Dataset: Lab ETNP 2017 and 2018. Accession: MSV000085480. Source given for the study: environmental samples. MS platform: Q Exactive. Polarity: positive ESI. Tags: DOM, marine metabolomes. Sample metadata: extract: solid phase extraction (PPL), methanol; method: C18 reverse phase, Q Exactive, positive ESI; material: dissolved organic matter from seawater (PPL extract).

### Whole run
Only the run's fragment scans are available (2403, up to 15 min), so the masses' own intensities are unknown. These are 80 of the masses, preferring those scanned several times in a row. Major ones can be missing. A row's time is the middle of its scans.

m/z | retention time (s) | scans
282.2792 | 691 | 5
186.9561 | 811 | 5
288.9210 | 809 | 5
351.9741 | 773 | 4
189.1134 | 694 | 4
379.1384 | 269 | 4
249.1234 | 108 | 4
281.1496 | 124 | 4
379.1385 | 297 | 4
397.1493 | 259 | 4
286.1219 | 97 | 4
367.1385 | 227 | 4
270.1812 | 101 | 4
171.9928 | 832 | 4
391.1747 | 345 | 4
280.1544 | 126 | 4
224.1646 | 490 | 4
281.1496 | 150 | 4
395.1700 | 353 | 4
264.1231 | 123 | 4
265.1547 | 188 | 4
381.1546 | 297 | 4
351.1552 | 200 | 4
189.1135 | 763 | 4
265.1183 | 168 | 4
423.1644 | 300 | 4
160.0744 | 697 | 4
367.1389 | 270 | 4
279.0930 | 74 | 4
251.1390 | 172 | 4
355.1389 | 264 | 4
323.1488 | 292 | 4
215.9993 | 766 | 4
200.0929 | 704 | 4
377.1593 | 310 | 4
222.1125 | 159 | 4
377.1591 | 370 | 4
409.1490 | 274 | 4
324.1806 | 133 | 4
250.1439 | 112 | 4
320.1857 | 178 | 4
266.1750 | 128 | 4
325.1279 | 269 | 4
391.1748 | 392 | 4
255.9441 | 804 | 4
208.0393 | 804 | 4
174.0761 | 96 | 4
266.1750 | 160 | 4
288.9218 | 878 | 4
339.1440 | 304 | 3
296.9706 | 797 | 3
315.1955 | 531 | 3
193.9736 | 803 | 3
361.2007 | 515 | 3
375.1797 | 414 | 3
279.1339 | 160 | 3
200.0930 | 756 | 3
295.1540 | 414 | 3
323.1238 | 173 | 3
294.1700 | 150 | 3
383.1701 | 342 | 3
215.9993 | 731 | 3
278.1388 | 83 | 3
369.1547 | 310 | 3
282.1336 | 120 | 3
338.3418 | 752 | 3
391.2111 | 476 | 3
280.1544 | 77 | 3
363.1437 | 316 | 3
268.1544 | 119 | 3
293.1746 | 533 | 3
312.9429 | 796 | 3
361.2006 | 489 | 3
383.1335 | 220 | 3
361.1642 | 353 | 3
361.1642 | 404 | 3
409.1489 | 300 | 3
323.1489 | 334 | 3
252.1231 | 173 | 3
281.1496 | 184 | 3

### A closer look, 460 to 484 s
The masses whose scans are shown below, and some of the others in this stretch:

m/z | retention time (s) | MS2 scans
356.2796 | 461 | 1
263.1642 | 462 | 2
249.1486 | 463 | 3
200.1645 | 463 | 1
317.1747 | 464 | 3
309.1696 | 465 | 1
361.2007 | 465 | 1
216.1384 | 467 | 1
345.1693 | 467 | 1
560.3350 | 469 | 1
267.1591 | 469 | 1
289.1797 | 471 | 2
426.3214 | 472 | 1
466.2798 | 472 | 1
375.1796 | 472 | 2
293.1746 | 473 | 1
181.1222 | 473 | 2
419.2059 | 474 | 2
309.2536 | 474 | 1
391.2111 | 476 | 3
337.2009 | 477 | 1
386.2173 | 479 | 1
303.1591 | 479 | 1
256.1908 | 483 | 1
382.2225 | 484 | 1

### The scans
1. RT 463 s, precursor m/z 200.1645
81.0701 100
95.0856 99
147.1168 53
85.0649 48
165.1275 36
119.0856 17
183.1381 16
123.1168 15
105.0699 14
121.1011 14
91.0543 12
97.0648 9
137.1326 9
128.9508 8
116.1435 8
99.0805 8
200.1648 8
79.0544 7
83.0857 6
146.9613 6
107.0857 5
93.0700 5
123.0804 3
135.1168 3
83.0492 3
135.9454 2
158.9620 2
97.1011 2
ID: The ion is C11H22NO2+. (p = 0.96).
Annotated peaks:
- 200.1648 precursor
- 183.1381 C11H19O2+ (loss of NH3)
- 165.1275 C11H17O+ (loss of H2O + NH3)
- 147.1168 C11H15+ (loss of 2 H2O + NH3)
- 137.1326 C10H17+ (loss of CH5NO2)
- 123.1168 C9H15+ (loss of C2H7NO2)
- 119.0856 C9H11+
- 116.1435 C7H18N+ (loss of C4H4O2)
- 107.0857 C8H11+
- 105.0699 C8H9+
- 99.0805 C6H11O+ (loss of C5H11NO)
- 97.0648 C6H9O+ (loss of C5H13NO)
- 95.0856 C7H11+ (loss of C4H11NO2)
- 93.0700 C7H9+
- 91.0543 C7H7+
- 85.0649 C5H9O+ (loss of C6H13NO)
- 83.0857 C6H11+ (loss of C5H11NO2)
- 81.0701 C6H9+ (loss of C5H13NO2)
- 79.0544 C6H7+

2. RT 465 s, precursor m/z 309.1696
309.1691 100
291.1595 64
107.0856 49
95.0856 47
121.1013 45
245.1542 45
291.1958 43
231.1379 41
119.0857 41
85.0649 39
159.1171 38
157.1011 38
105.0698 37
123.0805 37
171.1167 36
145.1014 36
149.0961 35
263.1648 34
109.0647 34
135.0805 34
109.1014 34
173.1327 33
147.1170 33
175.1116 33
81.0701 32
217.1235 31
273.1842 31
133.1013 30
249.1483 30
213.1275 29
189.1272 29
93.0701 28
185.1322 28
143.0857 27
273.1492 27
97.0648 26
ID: The ion is C17H25O5+. (p = 0.99).
Annotated peaks:
- 309.1691 precursor
- 291.1595 C17H23O4+ (loss of H2O)
- 273.1492 C17H21O3+ (loss of 2 H2O)
- 263.1648 C16H23O3+ (loss of CH2O2)
- 249.1483 C15H21O3+ (loss of C2H4O2)
- 245.1542 C16H21O2+ (loss of CH2O2 + H2O)
- 231.1379 C15H19O2+ (loss of C2H6O3)
- 213.1275 C15H17O+
- 189.1272 C13H17O+ (loss of C4H8O4)
- 185.1322 C14H17+ (loss of C3H8O5)
- 175.1116 C12H15O+ (loss of C5H10O4)
- 173.1327 C13H17+ (loss of C4H8O5)
- 171.1167 C13H15+ (loss of C4H10O5)
- 159.1171 C12H15+ (loss of C5H10O5)
- 157.1011 C12H13+ (loss of C5H12O5)
- 149.0961 C10H13O+ (loss of C7H12O4)
- 147.1170 C11H15+ (loss of C6H10O5)
- 143.0857 C11H11+ (loss of C6H14O5)
- 135.0805 C9H11O+ (loss of C8H14O4)
- 123.0805 C8H11O+ (loss of C9H14O4)
- 119.0857 C9H11+ (loss of C8H14O5)
- 109.1014 C8H13+
- 109.0647 C7H9O+
- 107.0856 C8H11+
- 105.0698 C8H9+
- 97.0648 C6H9O+
- 95.0856 C7H11+
- 93.0701 C7H9+
- 85.0649 C5H9O+
- 81.0701 C6H9+

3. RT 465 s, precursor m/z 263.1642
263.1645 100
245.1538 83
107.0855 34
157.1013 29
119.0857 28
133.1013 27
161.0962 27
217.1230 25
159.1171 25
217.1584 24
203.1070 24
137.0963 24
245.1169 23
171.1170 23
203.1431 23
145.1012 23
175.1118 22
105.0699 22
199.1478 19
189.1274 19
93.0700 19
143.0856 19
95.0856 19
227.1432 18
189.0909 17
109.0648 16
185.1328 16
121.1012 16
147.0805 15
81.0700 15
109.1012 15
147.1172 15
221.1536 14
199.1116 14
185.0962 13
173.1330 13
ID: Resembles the [M+H]+ spectrum of Damsin (C=C1C(=O)OC2C1CCC(C)C1CCC(=O)C12C, m/z 249.1485); the precursor differs by +CH2. 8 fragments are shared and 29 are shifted. That gives C16H22O3 ([M+H]+). Suggests one more CH2 (methylated form or homolog). The formula is firmer than the structure.
Annotated peaks:
- 263.1645 precursor
- 245.1538 C16H21O2+ (loss of H2O)
- 227.1432 C16H19O+ (loss of 2 H2O)
- 217.1584 C15H21O+ (loss of CH2O2)
- 203.1431 C14H19O+ (loss of C2H4O2)
- 203.1070 C13H15O2+ (loss of C3H8O)
- 199.1478 C15H19+ (loss of CH2O2 + H2O)
- 189.1274 C13H17O+ (loss of C3H6O2)
- 189.0909 C12H13O2+ (loss of C4H10O)
- 185.1328 C14H17+ (loss of C2H6O3)
- 185.0962 C13H13O+
- 175.1118 C12H15O+ (loss of C4H8O2)
- 173.1330 C13H17+ (loss of C3H6O3)
- 171.1170 C13H15+ (loss of C3H8O3)
- 161.0962 C11H13O+ (loss of C5H10O2)
- 159.1171 C12H15+ (loss of C4H8O3)
- 157.1013 C12H13+ (loss of C4H10O3)
- 147.1172 C11H15+ (loss of C5H8O3)
- 147.0805 C10H11O+ (loss of C6H12O2)
- 143.0856 C11H11+ (loss of C5H12O3)
- 137.0963 C9H13O+ (loss of C7H10O2)
- 119.0857 C9H11+ (loss of C7H12O3)
- 109.1012 C8H13+ (loss of C8H10O3)
- 109.0648 C7H9O+ (loss of C9H14O2)
- 107.0855 C8H11+ (loss of C8H12O3)
- 105.0699 C8H9+ (loss of C8H14O3)
- 95.0856 C7H11+ (loss of C9H12O3)
- 93.0700 C7H9+ (loss of C9H14O3)
- 81.0700 C6H9+ (loss of C10H14O3)

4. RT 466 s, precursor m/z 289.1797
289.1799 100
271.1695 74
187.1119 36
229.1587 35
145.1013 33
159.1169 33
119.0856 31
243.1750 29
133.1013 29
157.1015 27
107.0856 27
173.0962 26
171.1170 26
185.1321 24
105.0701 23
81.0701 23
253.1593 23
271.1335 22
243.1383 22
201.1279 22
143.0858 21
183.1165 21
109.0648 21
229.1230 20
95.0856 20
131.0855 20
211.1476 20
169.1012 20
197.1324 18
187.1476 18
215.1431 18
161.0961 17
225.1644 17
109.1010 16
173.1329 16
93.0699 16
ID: The ion is C18H25O3+. (p = 1.00).
Annotated peaks:
- 289.1799 precursor
- 271.1695 C18H23O2+ (loss of H2O)
- 253.1593 C18H21O+ (loss of 2 H2O)
- 243.1750 C17H23O+ (loss of CH2O2)
- 243.1383 C16H19O2+ (loss of C2H6O)
- 229.1587 C16H21O+ (loss of C2H4O2)
- 229.1230 C15H17O2+ (loss of C3H8O)
- 225.1644 C17H21+ (loss of CH2O2 + H2O)
- 215.1431 C15H19O+ (loss of C3H6O2)
- 211.1476 C16H19+ (loss of C2H6O3)
- 201.1279 C14H17O+ (loss of C4H8O2)
- 197.1324 C15H17+ (loss of C3H8O3)
- 187.1476 C14H19+ (loss of C4H6O3)
- 187.1119 C13H15O+ (loss of C5H10O2)
- 185.1321 C14H17+ (loss of C4H8O3)
- 183.1165 C14H15+ (loss of C4H10O3)
- 173.1329 C13H17+ (loss of C5H8O3)
- 173.0962 C12H13O+ (loss of C6H12O2)
- 171.1170 C13H15+ (loss of C5H10O3)
- 169.1012 C13H13+ (loss of C5H12O3)
- 161.0961 C11H13O+ (loss of C7H12O2)
- 159.1169 C12H15+ (loss of C6H10O3)
- 157.1015 C12H13+ (loss of C6H12O3)
- 143.0858 C11H11+ (loss of C7H14O3)
- 131.0855 C10H11+ (loss of C8H14O3)
- 119.0856 C9H11+ (loss of C9H14O3)
- 109.1010 C8H13+ (loss of C10H12O3)
- 109.0648 C7H9O+ (loss of C11H16O2)
- 107.0856 C8H11+ (loss of C10H14O3)
- 105.0701 C8H9+ (loss of C10H16O3)
- 95.0856 C7H11+ (loss of C11H14O3)
- 93.0699 C7H9+ (loss of C11H16O3)
- 81.0701 C6H9+

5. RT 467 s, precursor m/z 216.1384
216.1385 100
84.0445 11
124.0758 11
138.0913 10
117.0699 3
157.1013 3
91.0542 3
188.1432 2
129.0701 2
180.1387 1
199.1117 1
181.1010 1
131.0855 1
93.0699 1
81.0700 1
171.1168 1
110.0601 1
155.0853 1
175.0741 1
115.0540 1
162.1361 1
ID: C14H18NO+; most likely C14H17NO as [M+H]+. No structure assigned. (p = 0.87).
Candidates for C14H17NO [M+H]+, with the chance of each:
- 5-benzyl-1,2,5,6,7,8-hexahydropyrrolizin-3-one, O=C1CCC2CCC(Cc3ccccc3)N12: 0.45
- other: 0.55
Annotated peaks:
- 216.1385 precursor
- 199.1117 C14H15O+ (loss of NH3)
- 188.1432 C13H18N+ (loss of CO)
- 181.1010 C14H13+ (loss of H2O + NH3)
- 171.1168 C13H15+ (loss of CH3NO)
- 157.1013 C12H13+ (loss of C2H5NO)
- 155.0853 C12H11+ (loss of C2H7NO)
- 138.0913 C8H12NO+ (loss of C6H6)
- 131.0855 C10H11+ (loss of C4H7NO)
- 129.0701 C10H9+ (loss of C4H9NO)
- 124.0758 C7H10NO+ (loss of C7H8)
- 117.0699 C9H9+ (loss of C5H9NO)
- 115.0540 C9H7+ (loss of C5H11NO)
- 110.0601 C6H8NO+ (loss of C8H10)
- 93.0699 C7H9+ (loss of C7H9NO)
- 91.0542 C7H7+ (loss of C7H11NO)
- 84.0445 C4H6NO+ (loss of C10H12)
- 81.0700 C6H9+ (loss of C8H9NO)

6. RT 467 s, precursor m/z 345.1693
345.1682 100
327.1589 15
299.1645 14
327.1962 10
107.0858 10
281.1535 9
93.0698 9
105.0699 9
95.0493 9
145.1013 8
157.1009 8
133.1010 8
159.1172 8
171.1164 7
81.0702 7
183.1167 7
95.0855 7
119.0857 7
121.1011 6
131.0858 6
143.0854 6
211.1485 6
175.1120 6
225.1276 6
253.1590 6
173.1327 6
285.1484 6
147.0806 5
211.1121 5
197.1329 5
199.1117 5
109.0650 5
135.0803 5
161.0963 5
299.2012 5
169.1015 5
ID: The ion is C20H25O5+. (p = 1.00).
Annotated peaks:
- 345.1682 precursor
- 327.1589 C20H23O4+ (loss of H2O)
- 299.1645 C19H23O3+ (loss of CH2O2)
- 285.1484 C18H21O3+ (loss of C2H4O2)
- 281.1535 C19H21O2+ (loss of CH2O2 + H2O)
- 253.1590 C18H21O+ (loss of C2H4O4)
- 225.1276 C16H17O+ (loss of C4H8O4)
- 211.1485 C16H19+ (loss of C4H6O5)
- 211.1121 C15H15O+ (loss of C5H10O4)
- 199.1117 C14H15O+ (loss of C6H10O4)
- 197.1329 C15H17+ (loss of C5H8O5)
- 183.1167 C14H15+ (loss of C6H10O5)
- 175.1120 C12H15O+ (loss of C8H10O4)
- 173.1327 C13H17+ (loss of C7H8O5)
- 171.1164 C13H15+ (loss of C7H10O5)
- 169.1015 C13H13+ (loss of C7H12O5)
- 161.0963 C11H13O+ (loss of C9H12O4)
- 159.1172 C12H15+ (loss of C8H10O5)
- 157.1009 C12H13+ (loss of C8H12O5)
- 147.0806 C10H11O+ (loss of C10H14O4)
- 143.0854 C11H11+
- 135.0803 C9H11O+
- 131.0858 C10H11+
- 119.0857 C9H11+
- 109.0650 C7H9O+
- 107.0858 C8H11+
- 105.0699 C8H9+
- 95.0855 C7H11+
- 95.0493 C6H7O+
- 93.0698 C7H9+
- 81.0702 C6H9+

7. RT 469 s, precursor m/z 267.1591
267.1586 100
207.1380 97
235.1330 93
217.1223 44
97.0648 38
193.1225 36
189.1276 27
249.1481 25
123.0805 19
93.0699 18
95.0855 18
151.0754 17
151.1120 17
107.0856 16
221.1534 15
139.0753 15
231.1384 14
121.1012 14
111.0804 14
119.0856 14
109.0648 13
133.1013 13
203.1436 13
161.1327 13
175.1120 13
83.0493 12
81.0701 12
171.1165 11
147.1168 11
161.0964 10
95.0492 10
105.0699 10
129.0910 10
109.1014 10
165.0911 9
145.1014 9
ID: The ion is C15H23O4+. (p = 1.00).
Annotated peaks:
- 267.1586 precursor
- 249.1481 C15H21O3+ (loss of H2O)
- 235.1330 C14H19O3+ (loss of CH4O)
- 231.1384 C15H19O2+ (loss of 2 H2O)
- 221.1534 C14H21O2+ (loss of CH2O2)
- 217.1223 C14H17O2+
- 207.1380 C13H19O2+ (loss of C2H4O2)
- 203.1436 C14H19O+ (loss of CH2O2 + H2O)
- 193.1225 C12H17O2+ (loss of C3H6O2)
- 189.1276 C13H17O+ (loss of C2H6O3)
- 175.1120 C12H15O+ (loss of C3H8O3)
- 171.1165 C13H15+
- 165.0911 C10H13O2+ (loss of C5H10O2)
- 161.1327 C12H17+ (loss of C3H6O4)
- 161.0964 C11H13O+ (loss of C4H10O3)
- 151.1120 C10H15O+ (loss of C5H8O3)
- 151.0754 C9H11O2+ (loss of C6H12O2)
- 147.1168 C11H15+ (loss of C4H8O4)
- 139.0753 C8H11O2+ (loss of C7H12O2)
- 129.0910 C7H13O2+ (loss of C8H10O2)
- 123.0805 C8H11O+ (loss of C7H12O3)
- 119.0856 C9H11+ (loss of C6H12O4)
- 111.0804 C7H11O+ (loss of C8H12O3)
- 109.1014 C8H13+ (loss of C7H10O4)
- 109.0648 C7H9O+ (loss of C8H14O3)
- 107.0856 C8H11+ (loss of C7H12O4)
- 105.0699 C8H9+ (loss of C7H14O4)
- 97.0648 C6H9O+ (loss of C9H14O3)
- 95.0855 C7H11+ (loss of C8H12O4)
- 95.0492 C6H7O+ (loss of C9H16O3)
- 93.0699 C7H9+ (loss of C8H14O4)
- 83.0493 C5H7O+ (loss of C10H16O3)
- 81.0701 C6H9+ (loss of C9H14O4)

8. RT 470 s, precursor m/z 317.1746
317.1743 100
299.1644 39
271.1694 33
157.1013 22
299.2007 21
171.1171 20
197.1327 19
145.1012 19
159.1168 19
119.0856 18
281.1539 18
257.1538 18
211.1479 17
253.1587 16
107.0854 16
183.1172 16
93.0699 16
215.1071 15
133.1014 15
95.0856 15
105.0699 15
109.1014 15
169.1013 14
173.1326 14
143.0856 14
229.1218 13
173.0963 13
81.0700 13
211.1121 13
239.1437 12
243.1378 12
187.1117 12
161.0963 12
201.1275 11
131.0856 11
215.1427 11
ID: The ion is C19H25O4+. (p = 1.00).
Annotated peaks:
- 317.1743 precursor
- 299.1644 C19H23O3+ (loss of H2O)
- 281.1539 C19H21O2+ (loss of 2 H2O)
- 271.1694 C18H23O2+ (loss of CH2O2)
- 257.1538 C17H21O2+ (loss of C2H4O2)
- 253.1587 C18H21O+ (loss of CH2O2 + H2O)
- 243.1378 C16H19O2+ (loss of C3H6O2)
- 239.1437 C17H19O+ (loss of C2H6O3)
- 229.1218 C15H17O2+ (loss of C4H8O2)
- 215.1427 C15H19O+ (loss of C4H6O3)
- 215.1071 C14H15O2+ (loss of C5H10O2)
- 211.1479 C16H19+ (loss of C3H6O4)
- 211.1121 C15H15O+ (loss of C4H10O3)
- 201.1275 C14H17O+ (loss of C5H8O3)
- 197.1327 C15H17+ (loss of C4H8O4)
- 187.1117 C13H15O+ (loss of C6H10O3)
- 183.1172 C14H15+ (loss of C5H10O4)
- 173.1326 C13H17+ (loss of C6H8O4)
- 173.0963 C12H13O+ (loss of C7H12O3)
- 171.1171 C13H15+ (loss of C6H10O4)
- 169.1013 C13H13+ (loss of C6H12O4)
- 161.0963 C11H13O+ (loss of C8H12O3)
- 159.1168 C12H15+ (loss of C7H10O4)
- 157.1013 C12H13+ (loss of C7H12O4)
- 143.0856 C11H11+ (loss of C8H14O4)
- 131.0856 C10H11+ (loss of C9H14O4)
- 119.0856 C9H11+ (loss of C10H14O4)
- 109.1014 C8H13+
- 107.0854 C8H11+
- 105.0699 C8H9+
- 95.0856 C7H11+
- 93.0699 C7H9+
- 81.0700 C6H9+

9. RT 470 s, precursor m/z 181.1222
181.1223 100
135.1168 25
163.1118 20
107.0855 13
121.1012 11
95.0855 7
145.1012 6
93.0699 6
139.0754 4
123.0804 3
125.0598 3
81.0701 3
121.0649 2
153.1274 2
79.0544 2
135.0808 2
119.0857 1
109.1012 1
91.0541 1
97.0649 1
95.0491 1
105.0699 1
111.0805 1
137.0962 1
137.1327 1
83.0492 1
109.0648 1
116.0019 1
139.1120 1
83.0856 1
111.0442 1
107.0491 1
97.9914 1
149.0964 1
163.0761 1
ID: Level 2: Dihydroactinidiolide | C11H16O2 | [M+H]+ | CC1(C)CCCC2(C)OC(=O)C=C12. Compound class: Organoheterocyclic compounds / Benzofurans.
Annotated peaks:
- 181.1223 precursor
- 163.1118 C11H15O+ (loss of H2O)
- 153.1274 C10H17O+ (loss of CO)
- 139.0754 C8H11O2+ (loss of C3H6)
- 137.1327 C10H17+ (loss of CO2)
- 135.1168 C10H15+ (loss of CH2O2)
- 125.0598 C7H9O2+ (loss of C4H8)
- 123.0804 C8H11O+ (loss of C3H6O)
- 121.0649 C8H9O+ (loss of C3H8O)
- 119.0857 C9H11+ (loss of C2H6O2)
- 111.0442 C6H7O2+ (loss of C5H10)
- 109.1012 C8H13+ (loss of C3H4O2)
- 107.0855 C8H11+ (loss of C3H6O2)
- 107.0491 C7H7O+ (loss of C4H10O)
- 105.0699 C8H9+ (loss of C3H8O2)
- 97.0649 C6H9O+ (loss of C5H8O)
- 95.0855 C7H11+ (loss of C4H6O2)
- 93.0699 C7H9+ (loss of C4H8O2)
- 91.0541 C7H7+ (loss of C4H10O2)
- 83.0856 C6H11+ (loss of C5H6O2)
- 81.0701 C6H9+ (loss of C5H8O2)
- 79.0544 C6H7+ (loss of C5H10O2)

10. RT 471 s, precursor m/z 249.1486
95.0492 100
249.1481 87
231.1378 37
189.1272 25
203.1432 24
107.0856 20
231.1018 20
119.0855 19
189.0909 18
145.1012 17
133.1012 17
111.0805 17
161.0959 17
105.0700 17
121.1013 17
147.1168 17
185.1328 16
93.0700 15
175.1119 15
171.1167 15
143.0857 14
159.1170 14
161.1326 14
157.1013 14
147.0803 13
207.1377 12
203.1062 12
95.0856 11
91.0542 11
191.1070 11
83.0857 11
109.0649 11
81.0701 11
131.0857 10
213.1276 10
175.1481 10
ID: The ion is C15H21O3+. (p = 1.00). Likely class: Prenol lipids.
Annotated peaks:
- 249.1481 precursor
- 231.1378 C15H19O2+ (loss of H2O)
- 213.1276 C15H17O+ (loss of 2 H2O)
- 207.1377 C13H19O2+ (loss of C2H2O)
- 203.1432 C14H19O+ (loss of CH2O2)
- 203.1062 C13H15O2+ (loss of C2H6O)
- 191.1070 C12H15O2+ (loss of C3H6O)
- 189.1272 C13H17O+ (loss of C2H4O2)
- 189.0909 C12H13O2+ (loss of C3H8O)
- 185.1328 C14H17+ (loss of CH2O2 + H2O)
- 175.1481 C13H19+ (loss of C2H2O3)
- 175.1119 C12H15O+ (loss of C3H6O2)
- 171.1167 C13H15+ (loss of C2H6O3)
- 161.1326 C12H17+ (loss of C3H4O3)
- 161.0959 C11H13O+ (loss of C4H8O2)
- 159.1170 C12H15+ (loss of C3H6O3)
- 157.1013 C12H13+ (loss of C3H8O3)
- 147.1168 C11H15+ (loss of C4H6O3)
- 147.0803 C10H11O+ (loss of C5H10O2)
- 143.0857 C11H11+ (loss of C4H10O3)
- 131.0857 C10H11+ (loss of C5H10O3)
- 119.0855 C9H11+ (loss of C6H10O3)
- 111.0805 C7H11O+ (loss of C8H10O2)
- 109.0649 C7H9O+ (loss of C8H12O2)
- 107.0856 C8H11+ (loss of C7H10O3)
- 105.0700 C8H9+ (loss of C7H12O3)
- 95.0856 C7H11+ (loss of C8H10O3)
- 95.0492 C6H7O+ (loss of C9H14O2)
- 93.0700 C7H9+ (loss of C8H12O3)
- 91.0542 C7H7+ (loss of C8H14O3)
- 83.0857 C6H11+ (loss of C9H10O3)
- 81.0701 C6H9+ (loss of C9H12O3)

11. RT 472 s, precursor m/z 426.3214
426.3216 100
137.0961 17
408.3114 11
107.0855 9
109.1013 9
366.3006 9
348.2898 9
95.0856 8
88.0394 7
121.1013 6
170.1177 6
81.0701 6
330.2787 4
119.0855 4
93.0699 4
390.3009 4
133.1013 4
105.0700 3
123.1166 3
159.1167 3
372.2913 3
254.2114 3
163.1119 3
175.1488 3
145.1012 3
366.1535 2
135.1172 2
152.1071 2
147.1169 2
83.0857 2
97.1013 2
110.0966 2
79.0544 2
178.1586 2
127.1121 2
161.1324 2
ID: The ion is C24H44NO5+. (p = 1.00).
Annotated peaks:
- 426.3216 precursor
- 408.3114 C24H42NO4+ (loss of H2O)
- 390.3009 C24H40NO3+ (loss of 2 H2O)
- 366.3006 C22H40NO3+ (loss of C2H4O2)
- 348.2898 C22H38NO2+ (loss of C2H6O3)
- 330.2787 C22H36NO+
- 254.2114 C15H28NO2+ (loss of C9H16O3)
- 178.1586 C12H20N+
- 175.1488 C13H19+
- 170.1177 C9H16NO2+
- 163.1119 C11H15O+
- 161.1324 C12H17+
- 159.1167 C12H15+
- 152.1071 C9H14NO+
- 147.1169 C11H15+
- 137.0961 C9H13O+
- 135.1172 C10H15+
- 127.1121 C8H15O+
- 123.1166 C9H15+
- 119.0855 C9H11+
- 110.0966 C7H12N+
- 109.1013 C8H13+
- 107.0855 C8H11+
- 105.0700 C8H9+
- 97.1013 C7H13+
- 95.0856 C7H11+
- 93.0699 C7H9+
- 88.0394 C3H6NO2+
- 83.0857 C6H11+
- 81.0701 C6H9+
- 79.0544 C6H7+

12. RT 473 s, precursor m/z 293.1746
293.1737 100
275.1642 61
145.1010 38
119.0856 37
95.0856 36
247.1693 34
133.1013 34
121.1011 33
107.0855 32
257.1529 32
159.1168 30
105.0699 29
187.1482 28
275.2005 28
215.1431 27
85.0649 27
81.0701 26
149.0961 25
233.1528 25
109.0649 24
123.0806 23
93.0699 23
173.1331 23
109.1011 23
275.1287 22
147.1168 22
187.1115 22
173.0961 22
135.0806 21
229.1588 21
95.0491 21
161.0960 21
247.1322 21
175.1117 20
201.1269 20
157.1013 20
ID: The ion is C17H25O4+. (p = 0.99).
Annotated peaks:
- 293.1737 precursor
- 275.1642 C17H23O3+ (loss of H2O)
- 257.1529 C17H21O2+ (loss of 2 H2O)
- 247.1693 C16H23O2+ (loss of CH2O2)
- 247.1322 C15H19O3+ (loss of C2H6O)
- 233.1528 C15H21O2+ (loss of C2H4O2)
- 229.1588 C16H21O+ (loss of CH2O2 + H2O)
- 215.1431 C15H19O+ (loss of C2H6O3)
- 201.1269 C14H17O+ (loss of C3H8O3)
- 187.1482 C14H19+ (loss of C3H6O4)
- 187.1115 C13H15O+ (loss of C4H10O3)
- 175.1117 C12H15O+ (loss of C5H10O3)
- 173.1331 C13H17+ (loss of C4H8O4)
- 173.0961 C12H13O+ (loss of C5H12O3)
- 161.0960 C11H13O+ (loss of C6H12O3)
- 159.1168 C12H15+ (loss of C5H10O4)
- 157.1013 C12H13+ (loss of C5H12O4)
- 149.0961 C10H13O+ (loss of C7H12O3)
- 147.1168 C11H15+ (loss of C6H10O4)
- 135.0806 C9H11O+ (loss of C8H14O3)
- 123.0806 C8H11O+ (loss of C9H14O3)
- 119.0856 C9H11+ (loss of C8H14O4)
- 109.1011 C8H13+ (loss of C9H12O4)
- 109.0649 C7H9O+ (loss of C10H16O3)
- 107.0855 C8H11+ (loss of C9H14O4)
- 105.0699 C8H9+ (loss of C9H16O4)
- 95.0856 C7H11+ (loss of C10H14O4)
- 95.0491 C6H7O+ (loss of C11H18O3)
- 93.0699 C7H9+
- 85.0649 C5H9O+
- 81.0701 C6H9+

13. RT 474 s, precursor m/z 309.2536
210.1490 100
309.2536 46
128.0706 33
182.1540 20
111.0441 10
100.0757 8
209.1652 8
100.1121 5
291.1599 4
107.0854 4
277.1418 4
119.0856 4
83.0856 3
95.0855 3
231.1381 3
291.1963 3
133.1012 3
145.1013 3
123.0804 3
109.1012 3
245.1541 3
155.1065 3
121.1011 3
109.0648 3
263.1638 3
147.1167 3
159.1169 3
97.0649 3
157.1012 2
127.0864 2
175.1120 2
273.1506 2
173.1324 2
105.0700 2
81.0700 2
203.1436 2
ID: C18H33N2O2+; most likely C18H32N2O2 as [M+H]+. No structure assigned. (p = 0.96).
Candidates for C18H32N2O2 [M+H]+, with the chance of each:
- N,N'-dicyclohexylhexanediamide, O=C(CCCCC(=O)NC1CCCCC1)NC1CCCCC1: 0.48
- N,N'-bis[(E)-hex-1-enyl]hexanediamide, CCCCC=CNC(=O)CCCCC(=O)NC=CCCCC: 0.03
- other: 0.49
Annotated peaks:
- 309.2536 precursor
- 210.1490 C12H20NO2+ (loss of C6H13N)
- 209.1652 C12H21N2O+ (loss of C6H12O)
- 182.1540 C11H20NO+ (loss of C7H13NO)
- 128.0706 C6H10NO2+ (loss of C12H23N)
- 111.0441 C6H7O2+ (loss of C12H26N2)
- 107.0854 C8H11+
- 100.1121 C6H14N+
- 100.0757 C5H10NO+

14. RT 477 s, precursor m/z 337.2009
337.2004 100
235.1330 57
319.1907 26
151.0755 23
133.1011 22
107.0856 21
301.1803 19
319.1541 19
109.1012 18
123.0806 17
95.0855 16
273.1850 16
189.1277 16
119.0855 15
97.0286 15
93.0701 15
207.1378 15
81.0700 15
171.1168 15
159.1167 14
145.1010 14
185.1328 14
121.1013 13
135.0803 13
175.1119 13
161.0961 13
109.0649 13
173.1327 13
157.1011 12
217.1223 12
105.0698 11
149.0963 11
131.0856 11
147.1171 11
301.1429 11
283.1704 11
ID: The ion is C19H29O5+. (p = 1.00).
Annotated peaks:
- 337.2004 precursor
- 319.1907 C19H27O4+ (loss of H2O)
- 301.1803 C19H25O3+ (loss of 2 H2O)
- 273.1850 C18H25O2+ (loss of CH2O2 + H2O)
- 235.1330 C14H19O3+ (loss of C5H10O2)
- 217.1223 C14H17O2+ (loss of C5H12O3)
- 207.1378 C13H19O2+ (loss of C6H10O3)
- 189.1277 C13H17O+ (loss of C6H12O4)
- 185.1328 C14H17+ (loss of C5H12O5)
- 175.1119 C12H15O+ (loss of C7H14O4)
- 173.1327 C13H17+ (loss of C6H12O5)
- 171.1168 C13H15+ (loss of C6H14O5)
- 161.0961 C11H13O+ (loss of C8H16O4)
- 159.1167 C12H15+ (loss of C7H14O5)
- 157.1011 C12H13+ (loss of C7H16O5)
- 151.0755 C9H11O2+ (loss of C10H18O3)
- 149.0963 C10H13O+ (loss of C9H16O4)
- 147.1171 C11H15+ (loss of C8H14O5)
- 135.0803 C9H11O+
- 131.0856 C10H11+
- 123.0806 C8H11O+
- 119.0855 C9H11+
- 109.1012 C8H13+
- 109.0649 C7H9O+
- 107.0856 C8H11+
- 105.0698 C8H9+
- 97.0286 C5H5O2+
- 95.0855 C7H11+
- 93.0701 C7H9+
- 81.0700 C6H9+

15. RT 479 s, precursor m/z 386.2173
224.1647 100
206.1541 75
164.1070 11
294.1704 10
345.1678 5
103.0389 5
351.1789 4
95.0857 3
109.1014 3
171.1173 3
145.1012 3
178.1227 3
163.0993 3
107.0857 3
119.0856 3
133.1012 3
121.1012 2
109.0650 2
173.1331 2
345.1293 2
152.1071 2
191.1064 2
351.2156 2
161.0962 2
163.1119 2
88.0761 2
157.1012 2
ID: C19H32NO7+; most likely C19H31NO7 as [M+H]+. No structure assigned. (p = 0.94).
Annotated peaks:
- 294.1704 C16H24NO4+ (loss of C3H8O3)
- 224.1647 C13H22NO2+ (loss of C6H10O5)
- 206.1541 C13H20NO+ (loss of C6H12O6)
- 164.1070 C10H14NO+
- 103.0389 C4H7O3+

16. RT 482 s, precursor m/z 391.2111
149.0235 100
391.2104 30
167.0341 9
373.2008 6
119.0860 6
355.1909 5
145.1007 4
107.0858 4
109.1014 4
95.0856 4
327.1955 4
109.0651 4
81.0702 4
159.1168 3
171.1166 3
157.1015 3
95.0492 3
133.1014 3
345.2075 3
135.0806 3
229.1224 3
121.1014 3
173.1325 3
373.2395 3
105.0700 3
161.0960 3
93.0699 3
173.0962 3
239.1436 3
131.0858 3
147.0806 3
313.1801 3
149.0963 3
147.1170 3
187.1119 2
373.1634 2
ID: The ion is C22H31O6+. (p = 1.00).
Annotated peaks:
- 391.2104 precursor
- 373.2008 C22H29O5+ (loss of H2O)
- 355.1909 C22H27O4+ (loss of 2 H2O)
- 167.0341 C8H7O4+
- 149.0235 C8H5O3+
- 119.0860 C9H11+

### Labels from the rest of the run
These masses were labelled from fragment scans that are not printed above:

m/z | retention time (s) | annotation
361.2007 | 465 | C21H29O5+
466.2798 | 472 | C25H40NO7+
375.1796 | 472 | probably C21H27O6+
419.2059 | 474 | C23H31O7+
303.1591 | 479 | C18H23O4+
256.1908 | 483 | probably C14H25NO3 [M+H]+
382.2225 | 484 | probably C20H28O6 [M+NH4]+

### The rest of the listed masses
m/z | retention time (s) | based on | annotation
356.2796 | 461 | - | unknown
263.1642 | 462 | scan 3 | probably C16H22O3 [M+H]+
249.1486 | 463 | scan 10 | C15H21O3+
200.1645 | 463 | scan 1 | C11H22NO2+
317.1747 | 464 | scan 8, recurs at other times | C19H25O4+ (perhaps background, or a peak's tail)
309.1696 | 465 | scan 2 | C17H25O5+
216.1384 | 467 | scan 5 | probably C14H17NO [M+H]+
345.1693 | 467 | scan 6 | C20H25O5+
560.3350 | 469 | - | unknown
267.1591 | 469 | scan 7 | C15H23O4+
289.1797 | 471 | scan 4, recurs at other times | C18H25O3+ (perhaps background, or a peak's tail)
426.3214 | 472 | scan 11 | C24H44NO5+
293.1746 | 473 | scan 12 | C17H25O4+
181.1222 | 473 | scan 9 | putatively Dihydroactinidiolide, C11H16O2 [M+H]+
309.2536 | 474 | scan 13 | probably C18H32N2O2 [M+H]+
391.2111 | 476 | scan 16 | C22H31O6+
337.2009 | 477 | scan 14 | C19H29O5+
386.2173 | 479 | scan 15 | probably C19H31NO7 [M+H]+